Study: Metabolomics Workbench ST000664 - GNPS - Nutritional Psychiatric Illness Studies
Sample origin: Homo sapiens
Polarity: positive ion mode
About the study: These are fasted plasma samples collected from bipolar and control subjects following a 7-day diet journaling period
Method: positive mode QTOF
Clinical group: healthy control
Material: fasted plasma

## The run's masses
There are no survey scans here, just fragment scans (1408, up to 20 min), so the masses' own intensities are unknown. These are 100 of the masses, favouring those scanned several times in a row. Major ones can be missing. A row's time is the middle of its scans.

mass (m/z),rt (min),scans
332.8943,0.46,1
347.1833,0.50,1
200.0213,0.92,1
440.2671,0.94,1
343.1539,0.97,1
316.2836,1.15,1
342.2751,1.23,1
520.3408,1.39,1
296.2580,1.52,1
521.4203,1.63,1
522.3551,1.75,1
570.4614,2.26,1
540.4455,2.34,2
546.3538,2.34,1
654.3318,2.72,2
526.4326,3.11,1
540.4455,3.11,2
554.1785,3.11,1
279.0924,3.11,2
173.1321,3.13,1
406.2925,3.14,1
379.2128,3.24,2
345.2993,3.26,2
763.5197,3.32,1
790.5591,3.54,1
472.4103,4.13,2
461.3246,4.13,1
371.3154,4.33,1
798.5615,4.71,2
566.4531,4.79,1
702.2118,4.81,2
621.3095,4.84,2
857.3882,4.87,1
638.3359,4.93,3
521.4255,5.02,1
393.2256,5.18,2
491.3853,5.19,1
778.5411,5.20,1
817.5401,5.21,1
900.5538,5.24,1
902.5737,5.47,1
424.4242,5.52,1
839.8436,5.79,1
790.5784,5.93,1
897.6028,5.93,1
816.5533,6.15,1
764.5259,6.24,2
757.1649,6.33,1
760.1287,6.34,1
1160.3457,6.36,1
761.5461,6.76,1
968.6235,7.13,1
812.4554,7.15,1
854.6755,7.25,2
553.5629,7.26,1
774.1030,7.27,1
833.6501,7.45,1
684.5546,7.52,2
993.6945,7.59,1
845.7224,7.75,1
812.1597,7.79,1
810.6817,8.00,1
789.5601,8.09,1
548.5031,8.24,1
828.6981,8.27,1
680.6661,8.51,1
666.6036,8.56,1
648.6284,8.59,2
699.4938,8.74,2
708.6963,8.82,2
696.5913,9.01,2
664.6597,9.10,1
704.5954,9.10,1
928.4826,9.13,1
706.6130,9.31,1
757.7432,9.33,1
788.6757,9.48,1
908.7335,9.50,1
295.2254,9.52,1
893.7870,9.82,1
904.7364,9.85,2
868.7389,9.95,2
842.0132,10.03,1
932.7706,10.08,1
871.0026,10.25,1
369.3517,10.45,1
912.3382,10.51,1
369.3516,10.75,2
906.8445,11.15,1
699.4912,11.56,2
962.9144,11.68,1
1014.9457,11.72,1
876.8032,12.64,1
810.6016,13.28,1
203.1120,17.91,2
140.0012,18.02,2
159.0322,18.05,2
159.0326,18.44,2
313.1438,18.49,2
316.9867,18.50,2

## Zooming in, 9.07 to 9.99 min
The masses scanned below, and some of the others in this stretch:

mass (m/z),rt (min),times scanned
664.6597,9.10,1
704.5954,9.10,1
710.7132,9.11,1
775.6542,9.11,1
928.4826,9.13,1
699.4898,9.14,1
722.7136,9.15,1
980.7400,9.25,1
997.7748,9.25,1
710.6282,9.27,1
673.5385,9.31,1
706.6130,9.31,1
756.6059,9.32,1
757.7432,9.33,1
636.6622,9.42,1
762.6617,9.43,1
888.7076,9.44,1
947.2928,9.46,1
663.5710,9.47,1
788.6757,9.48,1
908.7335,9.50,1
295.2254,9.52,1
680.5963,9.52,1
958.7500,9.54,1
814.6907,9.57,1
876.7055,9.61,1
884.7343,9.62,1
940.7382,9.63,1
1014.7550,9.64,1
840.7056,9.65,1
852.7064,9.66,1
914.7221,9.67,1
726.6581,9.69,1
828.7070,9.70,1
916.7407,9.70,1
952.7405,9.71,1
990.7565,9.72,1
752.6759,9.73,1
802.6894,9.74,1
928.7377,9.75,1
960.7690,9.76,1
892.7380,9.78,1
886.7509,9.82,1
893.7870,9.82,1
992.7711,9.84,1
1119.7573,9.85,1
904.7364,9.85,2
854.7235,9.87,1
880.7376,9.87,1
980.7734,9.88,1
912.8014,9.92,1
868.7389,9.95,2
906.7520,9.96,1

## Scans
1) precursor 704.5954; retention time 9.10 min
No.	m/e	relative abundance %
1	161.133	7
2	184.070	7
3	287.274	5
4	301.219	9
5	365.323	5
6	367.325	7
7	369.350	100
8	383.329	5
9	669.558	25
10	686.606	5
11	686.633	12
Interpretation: Neutral losses: H2O + NH3 to 669.558. Small ions: 161.133 C12H17+. Formula: undetermined. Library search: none.

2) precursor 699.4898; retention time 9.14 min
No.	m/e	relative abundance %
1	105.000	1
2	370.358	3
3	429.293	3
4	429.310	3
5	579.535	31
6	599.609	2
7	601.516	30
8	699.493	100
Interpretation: Ion C37H73NaO8P+, likely [M+Na]+ of C37H73O8P; structure open.
Peak assignments: 429.310 C22H47NaO4P+; 579.535 C35H72NaO4+; 601.516 C37H70NaO4+ (H3PO4 lost); 699.493 C37H73NaO8P+ precursor

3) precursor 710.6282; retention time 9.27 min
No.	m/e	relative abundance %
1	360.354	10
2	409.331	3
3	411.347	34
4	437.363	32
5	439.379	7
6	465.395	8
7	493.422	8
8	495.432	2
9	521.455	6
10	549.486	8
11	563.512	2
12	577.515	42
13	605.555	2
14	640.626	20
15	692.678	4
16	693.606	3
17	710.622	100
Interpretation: The ion is best explained as C43H84NO6+.
Peak assignments: 409.331 C25H45O4+; 411.347 C25H47O4+; 437.363 C27H49O4+; 439.379 C27H51O4+; 465.395 C29H53O4+; 521.455 C33H61O4+; 549.486 C35H65O4+; 640.626 C40H82NO4+ (C3H2O2 lost); 693.606 C43H81O6+ (NH3 lost)

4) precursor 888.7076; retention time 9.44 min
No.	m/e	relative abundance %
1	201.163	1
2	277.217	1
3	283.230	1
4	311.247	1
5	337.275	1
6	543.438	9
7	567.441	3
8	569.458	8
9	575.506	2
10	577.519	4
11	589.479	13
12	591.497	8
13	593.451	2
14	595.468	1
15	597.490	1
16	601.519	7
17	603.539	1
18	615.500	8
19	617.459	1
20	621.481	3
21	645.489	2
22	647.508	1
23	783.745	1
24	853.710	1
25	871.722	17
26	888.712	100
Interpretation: [M+NH4]+ of TG 54:10, C57H90O6 (rule-based lipid annotation).
Peak assignments: 201.163 C15H21+; 277.217 C18H29O2+; 337.275 C21H37O3+; 567.441 C37H59O4+; 569.458 C37H61O4+; 575.506 C37H67O4+; 577.519 C37H69O4+; 591.497 C37H67O5+; 597.490 C39H65O4+; 601.519 C39H69O4+; 615.500 C39H67O5+; 617.459 C41H61O4+; 645.489 C43H65O4+; 647.508 C43H67O4+; 888.712 C57H94NO6+ precursor

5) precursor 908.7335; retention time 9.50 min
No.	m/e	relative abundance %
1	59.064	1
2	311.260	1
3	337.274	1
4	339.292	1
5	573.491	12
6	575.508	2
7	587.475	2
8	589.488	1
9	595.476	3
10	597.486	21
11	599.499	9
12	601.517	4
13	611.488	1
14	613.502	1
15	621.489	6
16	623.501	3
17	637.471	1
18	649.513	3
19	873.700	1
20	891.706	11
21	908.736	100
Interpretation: Composition C57H98NO7+; not identified further. Likely class: Glycerolipids.
Peak assignments: 311.260 C19H35O3+; 337.274 C21H37O3+; 595.476 C39H63O4+; 597.486 C39H65O4+; 601.517 C39H69O4+; 611.488 C36H67O7+; 613.502 C36H69O7+; 621.489 C41H65O4+; 873.700 C57H93O6+ (H2O + NH3 lost); 891.706 C57H95O7+ (NH3 lost); 908.736 C57H98NO7+ precursor

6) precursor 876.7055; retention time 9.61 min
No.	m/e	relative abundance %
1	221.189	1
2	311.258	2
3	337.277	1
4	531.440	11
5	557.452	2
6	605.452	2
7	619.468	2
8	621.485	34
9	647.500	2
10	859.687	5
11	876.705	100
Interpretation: Level 3: TG 53:9 | C56H90O6 | [M+NH4]+.
Peak assignments: 311.258 C19H35O3+; 531.440 C34H59O4+; 621.485 C41H65O4+; 859.687 C56H91O6+ (NH3 lost); 876.705 C56H94NO6+ precursor

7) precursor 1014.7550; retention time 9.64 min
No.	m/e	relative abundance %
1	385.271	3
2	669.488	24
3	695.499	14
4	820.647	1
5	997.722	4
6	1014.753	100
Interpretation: Tentative composition C67H100NO6+.
Peak assignments: 669.488 C45H65O4+; 820.647 C52H86NO6+; 1014.753 C67H100NO6+ precursor

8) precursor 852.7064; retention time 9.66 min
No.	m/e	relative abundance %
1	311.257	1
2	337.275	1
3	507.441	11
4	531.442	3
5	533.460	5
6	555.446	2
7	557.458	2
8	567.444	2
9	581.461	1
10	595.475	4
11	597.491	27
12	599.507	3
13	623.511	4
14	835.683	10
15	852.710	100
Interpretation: Ion C54H94NO6+, likely [M+NH4]+ of C54H90O6; structure open. Likely class: Glycerolipids.
Peak assignments: 311.257 C19H35O3+; 337.275 C21H37O3+; 507.441 C32H59O4+; 531.442 C34H59O4+; 557.458 C36H61O4+; 567.444 C37H59O4+; 595.475 C39H63O4+; 597.491 C39H65O4+; 599.507 C39H67O4+; 623.511 C37H69NO6+•; 835.683 C54H91O6+ (NH3 lost); 852.710 C54H94NO6+ precursor

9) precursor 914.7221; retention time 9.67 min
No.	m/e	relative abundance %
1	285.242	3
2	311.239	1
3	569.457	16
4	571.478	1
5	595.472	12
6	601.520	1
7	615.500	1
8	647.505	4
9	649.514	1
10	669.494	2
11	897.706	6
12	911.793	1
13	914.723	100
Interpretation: triacylglycerol; TG 56:11; C59H92O6; [M+NH4]+.
Peak assignments: 285.242 C17H33O3+; 311.239 C22H31O+; 569.457 C37H61O4+; 595.472 C39H63O4+; 601.520 C39H69O4+; 615.500 C39H67O5+; 647.505 C43H67O4+; 914.723 C59H96NO6+ precursor

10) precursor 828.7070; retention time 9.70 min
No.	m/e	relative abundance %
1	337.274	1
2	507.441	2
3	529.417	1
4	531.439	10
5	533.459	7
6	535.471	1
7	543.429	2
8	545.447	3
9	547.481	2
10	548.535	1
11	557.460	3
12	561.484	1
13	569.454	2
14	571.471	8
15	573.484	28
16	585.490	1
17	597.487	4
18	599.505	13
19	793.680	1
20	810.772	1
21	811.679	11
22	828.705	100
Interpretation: Lipid: TG 49:5 (C52H90O6, [M+NH4]+).
Peak assignments: 337.274 C21H37O3+; 507.441 C32H59O4+; 531.439 C34H59O4+; 533.459 C34H61O4+; 535.471 C34H63O4+; 557.460 C36H61O4+; 571.471 C37H63O4+; 585.490 C38H65O4+; 597.487 C39H65O4+; 599.505 C39H67O4+; 811.679 C52H91O6+ (NH3 lost); 828.705 C52H94NO6+ precursor

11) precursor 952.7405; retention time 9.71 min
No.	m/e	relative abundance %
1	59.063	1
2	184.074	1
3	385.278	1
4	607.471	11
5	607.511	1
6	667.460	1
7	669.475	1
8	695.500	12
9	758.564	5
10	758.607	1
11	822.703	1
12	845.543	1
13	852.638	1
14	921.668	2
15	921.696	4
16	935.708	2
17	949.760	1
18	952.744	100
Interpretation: Level 3: TG 59:13 | C62H94O6 | [M+NH4]+. Only the total of carbons and double bonds is known.
Peak assignments: 385.278 C28H35N+•; 607.471 C40H63O4+; 607.511 C41H67O3+; 758.607 C50H80NO4+; 822.703 C53H92NO5+; 921.696 C61H93O6+ (CH5N lost); 952.744 C62H98NO6+ precursor

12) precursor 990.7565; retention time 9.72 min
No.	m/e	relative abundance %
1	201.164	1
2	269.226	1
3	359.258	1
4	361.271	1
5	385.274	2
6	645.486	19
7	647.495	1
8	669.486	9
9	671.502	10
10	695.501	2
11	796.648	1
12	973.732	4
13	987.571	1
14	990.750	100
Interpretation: Ion C65H100NO6+, likely [M+NH4]+ of C65H96O6; structure open.
Peak assignments: 201.164 C15H21+; 269.226 C20H29+; 359.258 C23H35O3+; 385.274 C25H37O3+; 645.486 C43H65O4+; 669.486 C45H65O4+; 671.502 C45H67O4+; 695.501 C47H67O4+; 796.648 C50H86NO6+; 973.732 C65H97O6+ (NH3 lost); 990.750 C65H100NO6+ precursor

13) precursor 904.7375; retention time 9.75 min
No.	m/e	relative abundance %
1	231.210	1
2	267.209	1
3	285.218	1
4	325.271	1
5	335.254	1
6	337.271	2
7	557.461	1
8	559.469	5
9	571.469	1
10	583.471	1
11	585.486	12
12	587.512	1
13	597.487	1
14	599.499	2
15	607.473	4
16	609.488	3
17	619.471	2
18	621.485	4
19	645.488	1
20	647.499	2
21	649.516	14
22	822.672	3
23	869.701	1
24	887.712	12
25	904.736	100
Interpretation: [M+NH4]+ of TG 55:9, C58H94O6 (rule-based lipid annotation).
Peak assignments: 583.471 C38H63O4+; 585.486 C38H65O4+; 597.487 C39H65O4+; 607.473 C40H63O4+; 609.488 C40H65O4+; 619.471 C41H63O4+; 621.485 C41H65O4+; 645.488 C43H65O4+; 822.672 C53H90O6+•; 869.701 C58H93O5+ (H2O + NH3 lost); 887.712 C58H95O6+ (NH3 lost); 904.736 C58H98NO6+ precursor

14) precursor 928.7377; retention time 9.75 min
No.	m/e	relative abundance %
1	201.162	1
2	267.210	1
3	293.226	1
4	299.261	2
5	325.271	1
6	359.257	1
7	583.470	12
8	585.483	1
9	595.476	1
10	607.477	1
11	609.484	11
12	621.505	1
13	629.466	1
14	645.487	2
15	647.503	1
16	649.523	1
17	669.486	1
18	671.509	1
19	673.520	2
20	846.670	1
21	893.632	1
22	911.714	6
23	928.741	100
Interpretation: [M+NH4]+ of TG 57:11, C60H94O6 (rule-based lipid annotation).
Peak assignments: 267.210 C20H27+; 293.226 C22H29+; 299.261 C21H33N+•; 359.257 C23H35O3+; 583.470 C38H63O4+; 621.505 C45H65O+; 645.487 C43H65O4+; 647.503 C43H67O4+; 669.486 C45H65O4+; 673.520 C45H69O4+; 846.670 C55H90O6+•; 911.714 C60H95O6+ (NH3 lost); 928.741 C60H98NO6+ precursor

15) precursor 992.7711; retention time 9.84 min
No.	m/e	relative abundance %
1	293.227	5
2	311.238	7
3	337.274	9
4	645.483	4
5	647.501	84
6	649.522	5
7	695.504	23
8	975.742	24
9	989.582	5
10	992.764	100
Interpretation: Level 3: TG 62:14 | C65H98O6 | [M+NH4]+. Only the total of carbons and double bonds is known.
Peak assignments: 293.227 C22H29+; 311.238 C22H31O+; 337.274 C21H37O3+; 647.501 C43H67O4+; 649.522 C43H69O4+; 695.504 C47H67O4+; 975.742 C65H99O6+ (NH3 lost); 992.764 C65H102NO6+ precursor

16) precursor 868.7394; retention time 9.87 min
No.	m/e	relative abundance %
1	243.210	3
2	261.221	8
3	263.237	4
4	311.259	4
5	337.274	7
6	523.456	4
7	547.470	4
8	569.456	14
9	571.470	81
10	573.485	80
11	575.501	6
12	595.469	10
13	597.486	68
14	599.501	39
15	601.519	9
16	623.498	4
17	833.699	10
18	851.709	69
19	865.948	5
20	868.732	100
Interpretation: [M+NH4]+ of TG 52:6, C55H94O6 (rule-based lipid annotation).
Peak assignments: 243.210 C18H27+; 261.221 C18H29O+; 263.237 C18H31O+; 311.259 C19H35O3+; 337.274 C21H37O3+; 547.470 C35H63O4+; 569.456 C37H61O4+; 571.470 C37H63O4+; 575.501 C37H67O4+; 597.486 C39H65O4+; 601.519 C39H69O4+; 833.699 C55H93O5+ (H2O + NH3 lost); 868.732 C55H98NO6+ precursor

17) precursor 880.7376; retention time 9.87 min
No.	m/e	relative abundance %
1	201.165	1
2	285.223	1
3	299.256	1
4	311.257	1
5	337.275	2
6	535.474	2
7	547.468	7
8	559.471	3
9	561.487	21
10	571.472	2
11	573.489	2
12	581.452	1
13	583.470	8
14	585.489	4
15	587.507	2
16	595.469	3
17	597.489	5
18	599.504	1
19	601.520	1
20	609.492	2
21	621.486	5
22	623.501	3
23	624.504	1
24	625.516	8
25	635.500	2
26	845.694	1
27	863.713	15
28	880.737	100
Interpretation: Level 3: TG 53:7 | C56H94O6 | [M+NH4]+.
Peak assignments: 201.165 C15H21+; 285.223 C20H29O+; 337.275 C21H37O3+; 535.474 C34H63O4+; 559.471 C36H63O4+; 561.487 C36H65O4+; 571.472 C37H63O4+; 573.489 C37H65O4+; 583.470 C38H63O4+; 585.489 C38H65O4+; 597.489 C39H65O4+; 599.504 C39H67O4+; 601.520 C39H69O4+; 609.492 C40H65O4+; 621.486 C41H65O4+; 623.501 C41H67O4+; 863.713 C56H95O6+ (NH3 lost); 880.737 C56H98NO6+ precursor

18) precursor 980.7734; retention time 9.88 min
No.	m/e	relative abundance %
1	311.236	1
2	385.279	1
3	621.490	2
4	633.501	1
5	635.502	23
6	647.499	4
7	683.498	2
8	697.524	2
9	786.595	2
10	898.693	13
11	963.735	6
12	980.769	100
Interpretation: Tentative composition C64H102NO6+. Likely class: Glycerolipids.
Peak assignments: 621.490 C41H65O4+; 633.501 C46H65O+; 635.502 C42H67O4+; 697.524 C47H69O4+; 898.693 C58H92NO6+ (C6H10 lost); 980.769 C64H102NO6+ precursor

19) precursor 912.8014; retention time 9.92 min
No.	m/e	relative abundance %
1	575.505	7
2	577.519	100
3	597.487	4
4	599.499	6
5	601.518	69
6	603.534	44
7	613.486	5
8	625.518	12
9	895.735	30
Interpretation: [M+NH4]+ of TG 55:5, C58H102O6 (rule-based lipid annotation).
Peak assignments: 575.505 C37H67O4+; 577.519 C37H69O4+; 597.487 C39H65O4+; 601.518 C39H69O4+; 603.534 C39H71O4+; 613.486 C39H65O5+; 625.518 C41H69O4+

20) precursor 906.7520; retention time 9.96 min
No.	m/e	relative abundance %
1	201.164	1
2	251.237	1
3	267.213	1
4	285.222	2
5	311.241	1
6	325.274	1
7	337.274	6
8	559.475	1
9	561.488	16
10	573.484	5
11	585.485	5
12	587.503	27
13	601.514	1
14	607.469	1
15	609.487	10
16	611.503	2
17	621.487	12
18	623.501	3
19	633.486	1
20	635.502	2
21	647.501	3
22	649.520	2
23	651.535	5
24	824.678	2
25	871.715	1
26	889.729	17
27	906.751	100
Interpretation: [M+NH4]+ of TG 55:8, C58H96O6 (rule-based lipid annotation).
Peak assignments: 201.164 C15H21+; 251.237 C17H31O+; 285.222 C20H29O+; 325.274 C20H37O3+; 337.274 C21H37O3+; 559.475 C36H63O4+; 561.488 C36H65O4+; 587.503 C38H67O4+; 609.487 C40H65O4+; 611.503 C40H67O4+; 621.487 C41H65O4+; 623.501 C41H67O4+; 633.486 C42H65O4+; 635.502 C42H67O4+; 649.520 C43H69O4+; 651.535 C43H71O4+; 824.678 C52H90NO6+ (C6H10 lost); 871.715 C58H95O5+ (H2O + NH3 lost); 889.729 C58H97O6+ (NH3 lost); 906.751 C58H100NO6+ precursor

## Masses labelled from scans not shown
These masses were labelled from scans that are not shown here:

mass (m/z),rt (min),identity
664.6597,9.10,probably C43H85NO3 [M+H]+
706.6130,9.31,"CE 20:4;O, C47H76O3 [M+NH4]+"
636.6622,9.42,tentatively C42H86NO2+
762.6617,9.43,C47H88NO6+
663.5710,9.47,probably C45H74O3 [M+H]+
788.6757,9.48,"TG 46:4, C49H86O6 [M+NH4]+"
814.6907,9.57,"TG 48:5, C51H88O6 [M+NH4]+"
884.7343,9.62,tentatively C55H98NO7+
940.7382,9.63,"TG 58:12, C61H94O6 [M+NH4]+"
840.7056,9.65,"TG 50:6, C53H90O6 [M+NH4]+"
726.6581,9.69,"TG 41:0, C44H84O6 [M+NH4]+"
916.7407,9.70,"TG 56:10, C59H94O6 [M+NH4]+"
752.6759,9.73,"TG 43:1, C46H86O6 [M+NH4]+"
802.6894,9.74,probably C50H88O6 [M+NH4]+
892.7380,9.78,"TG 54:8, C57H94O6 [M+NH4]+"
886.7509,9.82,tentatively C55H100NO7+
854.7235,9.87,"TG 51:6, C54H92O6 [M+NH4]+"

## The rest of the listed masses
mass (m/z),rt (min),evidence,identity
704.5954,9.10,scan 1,no label
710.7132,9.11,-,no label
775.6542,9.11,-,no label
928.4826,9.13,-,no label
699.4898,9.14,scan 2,probably C37H73O8P [M+Na]+
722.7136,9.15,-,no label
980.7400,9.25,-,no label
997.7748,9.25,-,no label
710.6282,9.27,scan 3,C43H84NO6+
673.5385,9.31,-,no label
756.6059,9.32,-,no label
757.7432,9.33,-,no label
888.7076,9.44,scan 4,"TG 54:10, C57H90O6 [M+NH4]+"
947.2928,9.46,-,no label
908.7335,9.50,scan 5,C57H98NO7+
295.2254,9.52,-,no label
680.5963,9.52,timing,probably [M+NH4]+ of the molecule that gives 663.5710 (C45H74O3)
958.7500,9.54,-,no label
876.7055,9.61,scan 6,"TG 53:9, C56H90O6 [M+NH4]+"
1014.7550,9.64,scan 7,tentatively C67H100NO6+
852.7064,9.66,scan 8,probably C54H90O6 [M+NH4]+
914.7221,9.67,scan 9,"TG 56:11, C59H92O6 [M+NH4]+"
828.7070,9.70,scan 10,"TG 49:5, C52H90O6 [M+NH4]+"
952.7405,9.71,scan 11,"TG 59:13, C62H94O6 [M+NH4]+"
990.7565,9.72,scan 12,probably C65H96O6 [M+NH4]+
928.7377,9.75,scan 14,"TG 57:11, C60H94O6 [M+NH4]+"
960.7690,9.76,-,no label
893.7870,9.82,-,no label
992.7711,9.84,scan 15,"TG 62:14, C65H98O6 [M+NH4]+"
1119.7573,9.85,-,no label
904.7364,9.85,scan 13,"TG 55:9, C58H94O6 [M+NH4]+"
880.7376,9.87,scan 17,"TG 53:7, C56H94O6 [M+NH4]+"
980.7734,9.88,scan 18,tentatively C64H102NO6+
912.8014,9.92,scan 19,"TG 55:5, C58H102O6 [M+NH4]+"
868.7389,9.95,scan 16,"TG 52:6, C55H94O6 [M+NH4]+"
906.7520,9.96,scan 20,"TG 55:8, C58H96O6 [M+NH4]+"

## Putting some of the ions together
- At 9.47 min, 2 masses probably come from one molecule, C45H74O3: 663.5710 [M+H]+ and 680.5963 [M+NH4]+.